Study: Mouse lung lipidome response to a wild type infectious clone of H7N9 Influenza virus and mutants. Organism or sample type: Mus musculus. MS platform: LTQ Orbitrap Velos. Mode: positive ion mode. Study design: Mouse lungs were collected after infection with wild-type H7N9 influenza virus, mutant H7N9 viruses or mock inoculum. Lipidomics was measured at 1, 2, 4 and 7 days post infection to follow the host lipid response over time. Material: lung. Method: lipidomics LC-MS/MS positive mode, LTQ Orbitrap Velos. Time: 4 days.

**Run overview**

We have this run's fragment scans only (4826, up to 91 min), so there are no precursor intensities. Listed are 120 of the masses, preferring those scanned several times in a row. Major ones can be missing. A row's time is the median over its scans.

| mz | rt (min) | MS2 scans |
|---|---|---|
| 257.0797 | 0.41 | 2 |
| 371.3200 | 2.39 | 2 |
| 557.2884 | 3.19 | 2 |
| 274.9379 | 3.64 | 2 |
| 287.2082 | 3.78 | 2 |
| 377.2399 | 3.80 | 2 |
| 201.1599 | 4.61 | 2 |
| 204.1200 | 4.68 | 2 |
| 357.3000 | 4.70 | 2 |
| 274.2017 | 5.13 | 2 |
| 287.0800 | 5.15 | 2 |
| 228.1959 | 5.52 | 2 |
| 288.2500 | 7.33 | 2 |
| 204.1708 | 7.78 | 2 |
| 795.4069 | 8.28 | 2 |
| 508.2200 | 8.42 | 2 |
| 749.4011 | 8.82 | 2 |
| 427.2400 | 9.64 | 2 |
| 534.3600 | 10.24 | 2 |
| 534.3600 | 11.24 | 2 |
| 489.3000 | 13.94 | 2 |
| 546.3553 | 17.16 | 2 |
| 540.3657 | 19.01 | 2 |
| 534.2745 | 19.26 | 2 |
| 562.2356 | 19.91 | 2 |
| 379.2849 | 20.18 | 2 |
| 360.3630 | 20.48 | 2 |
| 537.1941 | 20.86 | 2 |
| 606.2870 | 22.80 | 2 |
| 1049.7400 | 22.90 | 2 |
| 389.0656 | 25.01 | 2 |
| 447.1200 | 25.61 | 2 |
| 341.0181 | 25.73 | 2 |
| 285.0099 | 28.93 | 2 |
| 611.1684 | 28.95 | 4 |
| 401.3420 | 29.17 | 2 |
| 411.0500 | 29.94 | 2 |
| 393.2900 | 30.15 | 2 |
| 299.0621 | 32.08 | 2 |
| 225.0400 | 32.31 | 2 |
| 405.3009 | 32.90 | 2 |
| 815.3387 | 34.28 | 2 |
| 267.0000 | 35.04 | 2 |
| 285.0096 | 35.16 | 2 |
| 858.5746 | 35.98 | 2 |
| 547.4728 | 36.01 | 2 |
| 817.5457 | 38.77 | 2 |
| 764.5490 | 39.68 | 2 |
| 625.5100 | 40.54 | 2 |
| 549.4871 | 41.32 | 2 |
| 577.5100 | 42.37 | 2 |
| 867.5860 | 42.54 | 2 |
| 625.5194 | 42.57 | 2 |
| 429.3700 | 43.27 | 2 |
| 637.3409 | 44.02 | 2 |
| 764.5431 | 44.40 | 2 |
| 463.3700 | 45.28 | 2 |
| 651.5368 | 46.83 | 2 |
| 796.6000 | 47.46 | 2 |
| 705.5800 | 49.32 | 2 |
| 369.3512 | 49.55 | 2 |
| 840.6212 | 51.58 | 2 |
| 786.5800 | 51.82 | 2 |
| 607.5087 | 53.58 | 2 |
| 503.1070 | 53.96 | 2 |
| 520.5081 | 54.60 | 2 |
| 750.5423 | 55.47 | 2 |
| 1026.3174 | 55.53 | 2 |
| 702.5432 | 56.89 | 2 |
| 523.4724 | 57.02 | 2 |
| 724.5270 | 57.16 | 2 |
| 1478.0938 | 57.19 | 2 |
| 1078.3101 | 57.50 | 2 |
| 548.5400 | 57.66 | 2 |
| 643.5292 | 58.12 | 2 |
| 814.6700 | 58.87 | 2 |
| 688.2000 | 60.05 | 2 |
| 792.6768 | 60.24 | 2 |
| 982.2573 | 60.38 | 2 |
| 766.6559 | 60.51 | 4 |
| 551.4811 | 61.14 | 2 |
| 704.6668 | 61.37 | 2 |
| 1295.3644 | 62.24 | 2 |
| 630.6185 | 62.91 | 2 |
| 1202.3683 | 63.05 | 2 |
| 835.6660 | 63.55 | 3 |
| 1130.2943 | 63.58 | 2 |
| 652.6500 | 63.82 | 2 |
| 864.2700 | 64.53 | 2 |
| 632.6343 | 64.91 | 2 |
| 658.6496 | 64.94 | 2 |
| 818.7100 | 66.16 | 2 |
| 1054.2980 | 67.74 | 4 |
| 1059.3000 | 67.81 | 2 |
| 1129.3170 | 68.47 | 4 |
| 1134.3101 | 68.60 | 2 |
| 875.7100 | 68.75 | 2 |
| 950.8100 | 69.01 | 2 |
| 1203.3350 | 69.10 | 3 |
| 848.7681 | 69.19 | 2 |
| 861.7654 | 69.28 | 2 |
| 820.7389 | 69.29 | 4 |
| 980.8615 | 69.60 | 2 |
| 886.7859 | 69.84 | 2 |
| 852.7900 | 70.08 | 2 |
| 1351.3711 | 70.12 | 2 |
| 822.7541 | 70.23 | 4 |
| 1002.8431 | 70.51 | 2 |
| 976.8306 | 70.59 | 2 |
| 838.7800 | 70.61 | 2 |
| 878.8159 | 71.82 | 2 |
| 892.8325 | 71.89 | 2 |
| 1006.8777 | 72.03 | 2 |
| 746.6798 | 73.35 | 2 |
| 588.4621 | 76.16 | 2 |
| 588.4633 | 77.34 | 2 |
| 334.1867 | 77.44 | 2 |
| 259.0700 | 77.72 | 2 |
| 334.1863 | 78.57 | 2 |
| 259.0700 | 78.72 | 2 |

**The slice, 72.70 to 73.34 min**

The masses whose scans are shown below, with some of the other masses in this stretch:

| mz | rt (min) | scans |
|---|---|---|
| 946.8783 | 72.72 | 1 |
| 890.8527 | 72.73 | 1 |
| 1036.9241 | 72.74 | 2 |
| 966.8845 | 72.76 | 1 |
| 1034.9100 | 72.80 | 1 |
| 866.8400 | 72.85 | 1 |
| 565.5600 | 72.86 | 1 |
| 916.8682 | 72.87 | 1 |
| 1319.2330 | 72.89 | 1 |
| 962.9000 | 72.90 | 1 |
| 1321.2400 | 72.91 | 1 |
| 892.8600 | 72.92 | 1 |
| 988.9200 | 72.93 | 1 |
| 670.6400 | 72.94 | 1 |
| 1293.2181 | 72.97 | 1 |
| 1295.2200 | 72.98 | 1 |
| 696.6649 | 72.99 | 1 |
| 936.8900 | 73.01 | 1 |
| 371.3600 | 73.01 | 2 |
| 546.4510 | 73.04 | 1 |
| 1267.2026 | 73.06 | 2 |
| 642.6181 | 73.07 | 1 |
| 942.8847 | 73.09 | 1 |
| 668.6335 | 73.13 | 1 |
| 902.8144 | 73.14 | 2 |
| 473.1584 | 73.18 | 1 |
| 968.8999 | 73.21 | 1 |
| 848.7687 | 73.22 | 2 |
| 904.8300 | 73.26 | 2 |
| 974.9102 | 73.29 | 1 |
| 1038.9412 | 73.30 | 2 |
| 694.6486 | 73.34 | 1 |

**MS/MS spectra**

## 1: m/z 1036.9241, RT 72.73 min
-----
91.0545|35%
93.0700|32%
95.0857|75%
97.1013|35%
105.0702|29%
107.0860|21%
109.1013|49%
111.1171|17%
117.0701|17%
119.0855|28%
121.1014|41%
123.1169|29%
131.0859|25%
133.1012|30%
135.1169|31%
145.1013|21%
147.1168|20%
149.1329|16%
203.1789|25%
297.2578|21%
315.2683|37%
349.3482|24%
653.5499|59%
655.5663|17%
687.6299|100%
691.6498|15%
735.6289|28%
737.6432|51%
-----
C67H122NO6+; most likely C67H118O6 as [M+NH4]+. No structure assigned. (p = 0.96).
Peaks:
  91.0545 C7H7+
  93.0700 C7H9+
  95.0857 C7H11+
  97.1013 C7H13+
  105.0702 C8H9+
  107.0860 C8H11+
  109.1013 C8H13+
  111.1171 C8H15+
  117.0701 C9H9+
  119.0855 C9H11+
  121.1014 C9H13+
  123.1169 C9H15+
  131.0859 C10H11+
  133.1012 C10H13+
  135.1169 C10H15+
  145.1013 C11H13+
  147.1168 C11H15+
  149.1329 C11H17+
  203.1789 C15H23+
  297.2578 C22H33+
  315.2683 C22H35O+
  349.3482 C24H45O+
  653.5499 C43H73O4+
  655.5663 C43H75O4+
  687.6299 C45H83O4+
  735.6289 C49H83O4+
  737.6432 C49H85O4+

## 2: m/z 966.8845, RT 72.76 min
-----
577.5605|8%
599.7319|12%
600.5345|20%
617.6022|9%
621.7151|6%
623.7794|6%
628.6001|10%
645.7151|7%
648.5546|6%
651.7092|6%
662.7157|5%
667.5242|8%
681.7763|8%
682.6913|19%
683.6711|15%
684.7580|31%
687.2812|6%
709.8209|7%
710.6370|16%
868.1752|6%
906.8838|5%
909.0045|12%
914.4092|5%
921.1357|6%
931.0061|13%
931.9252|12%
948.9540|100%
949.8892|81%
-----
Tentative composition C63H116NO5+.

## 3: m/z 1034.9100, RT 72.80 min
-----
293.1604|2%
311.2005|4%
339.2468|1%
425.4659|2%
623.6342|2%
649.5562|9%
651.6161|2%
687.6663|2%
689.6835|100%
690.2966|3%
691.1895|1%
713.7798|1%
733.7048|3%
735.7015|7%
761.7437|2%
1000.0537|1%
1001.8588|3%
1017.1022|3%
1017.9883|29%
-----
C67H120NO6+; most likely C67H116O6 as [M+NH4]+. No structure assigned. (p = 0.73).
Peaks:
  649.5562 C44H73O3+
  689.6835 C46H89O3+
  735.7015 C51H91O2+

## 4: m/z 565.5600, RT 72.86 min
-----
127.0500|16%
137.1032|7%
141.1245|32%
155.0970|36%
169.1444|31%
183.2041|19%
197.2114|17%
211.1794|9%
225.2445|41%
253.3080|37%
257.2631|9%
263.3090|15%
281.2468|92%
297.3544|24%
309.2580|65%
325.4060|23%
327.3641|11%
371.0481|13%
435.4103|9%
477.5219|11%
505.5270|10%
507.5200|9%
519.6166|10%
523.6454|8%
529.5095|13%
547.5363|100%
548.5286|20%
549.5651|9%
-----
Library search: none. Formula: undetermined. By mass alone: 169.1444 C8H17N4+, 127.0500 C5H7N2O2+.

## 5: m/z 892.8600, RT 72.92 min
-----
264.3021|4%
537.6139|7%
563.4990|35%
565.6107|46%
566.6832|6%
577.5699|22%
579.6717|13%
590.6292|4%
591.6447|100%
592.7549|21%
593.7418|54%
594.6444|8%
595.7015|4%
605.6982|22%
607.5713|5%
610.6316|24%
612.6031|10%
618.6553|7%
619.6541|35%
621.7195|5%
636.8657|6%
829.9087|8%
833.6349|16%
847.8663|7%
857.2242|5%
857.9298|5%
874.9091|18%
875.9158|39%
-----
Tentative composition C57H112NO5+. What was isolated is the M+2 isotope of that ion.

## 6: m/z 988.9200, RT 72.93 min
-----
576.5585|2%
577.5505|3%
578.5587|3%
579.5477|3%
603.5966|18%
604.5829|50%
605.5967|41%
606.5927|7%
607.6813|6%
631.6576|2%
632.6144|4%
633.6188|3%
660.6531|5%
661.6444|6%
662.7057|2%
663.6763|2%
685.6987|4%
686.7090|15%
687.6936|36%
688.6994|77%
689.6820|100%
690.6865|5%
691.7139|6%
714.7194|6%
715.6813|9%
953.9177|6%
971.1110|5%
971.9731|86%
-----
Tentative composition C63H120NO6+. What was isolated is the M+2 isotope of that ion.

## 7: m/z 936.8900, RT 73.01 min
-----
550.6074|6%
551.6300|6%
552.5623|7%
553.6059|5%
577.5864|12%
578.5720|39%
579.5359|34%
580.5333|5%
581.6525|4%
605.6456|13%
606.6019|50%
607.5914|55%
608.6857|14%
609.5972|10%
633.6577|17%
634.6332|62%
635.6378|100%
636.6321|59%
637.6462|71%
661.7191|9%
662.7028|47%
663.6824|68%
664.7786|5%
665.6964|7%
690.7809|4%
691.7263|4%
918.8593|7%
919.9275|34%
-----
Tentative composition C59H116NO6+. What was isolated is the M+2 isotope of that ion.

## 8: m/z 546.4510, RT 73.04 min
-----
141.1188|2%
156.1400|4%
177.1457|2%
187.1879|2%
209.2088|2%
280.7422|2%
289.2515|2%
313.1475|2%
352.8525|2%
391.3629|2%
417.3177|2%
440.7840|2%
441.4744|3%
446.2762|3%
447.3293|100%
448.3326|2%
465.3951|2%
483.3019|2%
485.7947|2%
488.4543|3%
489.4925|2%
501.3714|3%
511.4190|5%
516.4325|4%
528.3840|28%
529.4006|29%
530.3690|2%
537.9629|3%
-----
Tentative composition C34H60NO4+. A better scan would help confirm this. Much of the strong signal is not assigned to this ion.

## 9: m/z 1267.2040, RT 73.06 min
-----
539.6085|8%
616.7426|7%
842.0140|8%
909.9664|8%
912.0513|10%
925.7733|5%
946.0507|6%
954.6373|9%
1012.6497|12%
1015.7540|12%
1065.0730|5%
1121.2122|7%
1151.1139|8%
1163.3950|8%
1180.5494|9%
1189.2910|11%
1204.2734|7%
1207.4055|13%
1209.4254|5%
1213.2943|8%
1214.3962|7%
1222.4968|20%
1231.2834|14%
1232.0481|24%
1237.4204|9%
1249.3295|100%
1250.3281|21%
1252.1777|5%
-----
Tentative composition C86H156NO4+. This ion alone may not settle the call.

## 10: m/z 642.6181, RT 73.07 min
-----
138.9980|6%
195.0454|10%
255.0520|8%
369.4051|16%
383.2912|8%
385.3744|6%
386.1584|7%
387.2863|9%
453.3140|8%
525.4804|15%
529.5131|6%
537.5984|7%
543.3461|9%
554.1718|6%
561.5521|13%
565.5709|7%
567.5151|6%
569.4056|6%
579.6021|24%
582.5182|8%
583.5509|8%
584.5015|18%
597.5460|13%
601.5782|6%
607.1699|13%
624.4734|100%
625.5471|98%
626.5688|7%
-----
Tentative composition C43H80NO2+.

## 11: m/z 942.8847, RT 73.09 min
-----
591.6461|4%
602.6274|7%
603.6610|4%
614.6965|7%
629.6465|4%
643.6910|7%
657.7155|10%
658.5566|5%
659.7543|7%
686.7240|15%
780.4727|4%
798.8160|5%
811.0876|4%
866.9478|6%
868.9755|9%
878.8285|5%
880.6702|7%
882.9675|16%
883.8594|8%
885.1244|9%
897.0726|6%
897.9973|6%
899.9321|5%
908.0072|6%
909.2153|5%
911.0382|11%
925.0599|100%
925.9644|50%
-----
Tentative composition C61H116NO5+. This ion alone may not settle the call.

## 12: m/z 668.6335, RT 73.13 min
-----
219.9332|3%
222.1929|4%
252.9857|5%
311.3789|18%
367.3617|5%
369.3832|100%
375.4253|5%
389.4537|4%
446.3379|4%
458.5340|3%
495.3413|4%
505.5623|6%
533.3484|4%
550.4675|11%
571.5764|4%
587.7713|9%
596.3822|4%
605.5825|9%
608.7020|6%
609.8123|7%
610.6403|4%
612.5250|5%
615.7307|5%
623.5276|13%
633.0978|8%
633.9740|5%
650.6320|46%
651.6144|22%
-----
Tentative composition C45H82NO2+. A better scan would help confirm this.

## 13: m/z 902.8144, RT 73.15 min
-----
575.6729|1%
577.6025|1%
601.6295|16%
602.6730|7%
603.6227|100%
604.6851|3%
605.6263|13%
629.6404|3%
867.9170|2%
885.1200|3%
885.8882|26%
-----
The ion is C57H108NO6+. A better scan would help confirm this.

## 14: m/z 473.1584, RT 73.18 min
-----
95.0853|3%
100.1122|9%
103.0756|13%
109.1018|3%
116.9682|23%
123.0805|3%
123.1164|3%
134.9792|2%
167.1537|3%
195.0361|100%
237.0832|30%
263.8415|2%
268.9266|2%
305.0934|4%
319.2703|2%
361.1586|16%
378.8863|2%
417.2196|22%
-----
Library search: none. Formula: undetermined. By mass alone: 103.0756 C5H11O2+, 100.1122 C6H14N+.

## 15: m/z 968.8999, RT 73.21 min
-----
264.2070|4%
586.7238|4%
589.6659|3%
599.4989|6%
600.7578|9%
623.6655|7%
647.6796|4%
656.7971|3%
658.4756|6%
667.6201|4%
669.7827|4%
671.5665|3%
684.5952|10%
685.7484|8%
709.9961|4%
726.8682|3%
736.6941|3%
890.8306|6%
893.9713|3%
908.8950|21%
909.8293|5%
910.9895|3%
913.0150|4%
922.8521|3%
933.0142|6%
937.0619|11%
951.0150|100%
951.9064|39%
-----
Tentative composition C63H118NO5+.

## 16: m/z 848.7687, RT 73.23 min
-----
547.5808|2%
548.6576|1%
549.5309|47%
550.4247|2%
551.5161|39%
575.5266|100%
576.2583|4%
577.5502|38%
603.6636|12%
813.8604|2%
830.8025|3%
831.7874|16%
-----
Tentative composition C53H102NO6+. A better scan would help confirm this.

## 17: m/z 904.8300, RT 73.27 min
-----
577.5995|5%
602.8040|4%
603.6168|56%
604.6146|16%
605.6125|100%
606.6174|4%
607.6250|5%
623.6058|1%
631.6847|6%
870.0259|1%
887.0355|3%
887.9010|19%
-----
Tentative composition C57H110NO6+. A better scan would help confirm this. (p = 0.76)

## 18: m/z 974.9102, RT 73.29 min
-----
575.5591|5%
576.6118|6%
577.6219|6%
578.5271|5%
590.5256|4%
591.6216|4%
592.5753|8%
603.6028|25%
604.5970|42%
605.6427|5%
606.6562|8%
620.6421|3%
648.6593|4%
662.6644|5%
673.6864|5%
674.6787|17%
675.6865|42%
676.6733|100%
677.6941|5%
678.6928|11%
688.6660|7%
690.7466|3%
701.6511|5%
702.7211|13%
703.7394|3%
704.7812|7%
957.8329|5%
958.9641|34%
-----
Tentative composition C62H120NO6+.

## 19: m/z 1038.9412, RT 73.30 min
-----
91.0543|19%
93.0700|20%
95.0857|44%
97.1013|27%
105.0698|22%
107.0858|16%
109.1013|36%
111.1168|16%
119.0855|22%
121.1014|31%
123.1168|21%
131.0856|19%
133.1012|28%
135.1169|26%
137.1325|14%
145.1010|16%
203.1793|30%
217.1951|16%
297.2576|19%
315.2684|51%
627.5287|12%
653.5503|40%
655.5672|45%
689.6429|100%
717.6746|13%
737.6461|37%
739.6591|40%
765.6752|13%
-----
C67H124NO6+; most likely C67H120O6 as [M+NH4]+. No structure assigned. (p = 0.98).
Peaks:
  91.0543 C7H7+
  93.0700 C7H9+
  95.0857 C7H11+
  97.1013 C7H13+
  105.0698 C8H9+
  107.0858 C8H11+
  109.1013 C8H13+
  111.1168 C8H15+
  119.0855 C9H11+
  121.1014 C9H13+
  123.1168 C9H15+
  131.0856 C10H11+
  133.1012 C10H13+
  135.1169 C10H15+
  137.1325 C10H17+
  145.1010 C11H13+
  203.1793 C15H23+
  217.1951 C16H25+
  297.2576 C22H33+
  315.2684 C22H35O+
  653.5503 C43H73O4+
  655.5672 C43H75O4+
  689.6429 C45H85O4+
  717.6746 C47H89O4+
  737.6461 C49H85O4+
  739.6591 C49H87O4+
  765.6752 C51H89O4+

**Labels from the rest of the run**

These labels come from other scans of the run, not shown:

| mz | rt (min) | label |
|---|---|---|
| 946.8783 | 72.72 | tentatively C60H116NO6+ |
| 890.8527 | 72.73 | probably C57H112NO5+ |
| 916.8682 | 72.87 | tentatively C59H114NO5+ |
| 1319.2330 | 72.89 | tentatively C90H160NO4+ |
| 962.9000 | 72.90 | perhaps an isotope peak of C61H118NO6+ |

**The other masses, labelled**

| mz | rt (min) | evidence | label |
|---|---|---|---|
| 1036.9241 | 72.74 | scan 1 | probably C67H118O6 [M+NH4]+ |
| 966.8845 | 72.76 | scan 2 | tentatively C63H116NO5+ |
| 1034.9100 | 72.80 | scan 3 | probably C67H116O6 [M+NH4]+ |
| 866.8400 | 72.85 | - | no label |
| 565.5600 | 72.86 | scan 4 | no label |
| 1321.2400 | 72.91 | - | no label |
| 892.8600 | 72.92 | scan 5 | perhaps an isotope peak of C57H112NO5+ |
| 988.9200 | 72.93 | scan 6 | perhaps an isotope peak of C63H120NO6+ |
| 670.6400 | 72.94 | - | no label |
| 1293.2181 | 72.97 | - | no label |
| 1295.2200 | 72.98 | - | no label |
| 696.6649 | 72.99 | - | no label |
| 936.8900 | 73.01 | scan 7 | perhaps an isotope peak of C59H116NO6+ |
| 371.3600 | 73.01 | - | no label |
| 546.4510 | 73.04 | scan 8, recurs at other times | tentatively C34H60NO4+ (the spectrum may be mixed) (perhaps background, or a peak's tail) |
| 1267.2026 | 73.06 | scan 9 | tentatively C86H156NO4+ |
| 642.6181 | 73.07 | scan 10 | tentatively C43H80NO2+ |
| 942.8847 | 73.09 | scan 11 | tentatively C61H116NO5+ |
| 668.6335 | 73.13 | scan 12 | tentatively C45H82NO2+ |
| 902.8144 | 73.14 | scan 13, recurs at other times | probably C57H108NO6+ (perhaps background, or a peak's tail) |
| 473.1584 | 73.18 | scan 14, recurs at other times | no label (perhaps background, or a peak's tail) |
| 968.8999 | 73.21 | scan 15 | tentatively C63H118NO5+ |
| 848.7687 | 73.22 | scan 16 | tentatively C53H102NO6+ |
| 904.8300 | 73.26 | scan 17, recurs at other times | tentatively C57H110NO6+ (perhaps background, or a peak's tail) |
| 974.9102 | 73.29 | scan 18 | tentatively C62H120NO6+ |
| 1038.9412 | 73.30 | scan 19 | probably C67H120O6 [M+NH4]+ |
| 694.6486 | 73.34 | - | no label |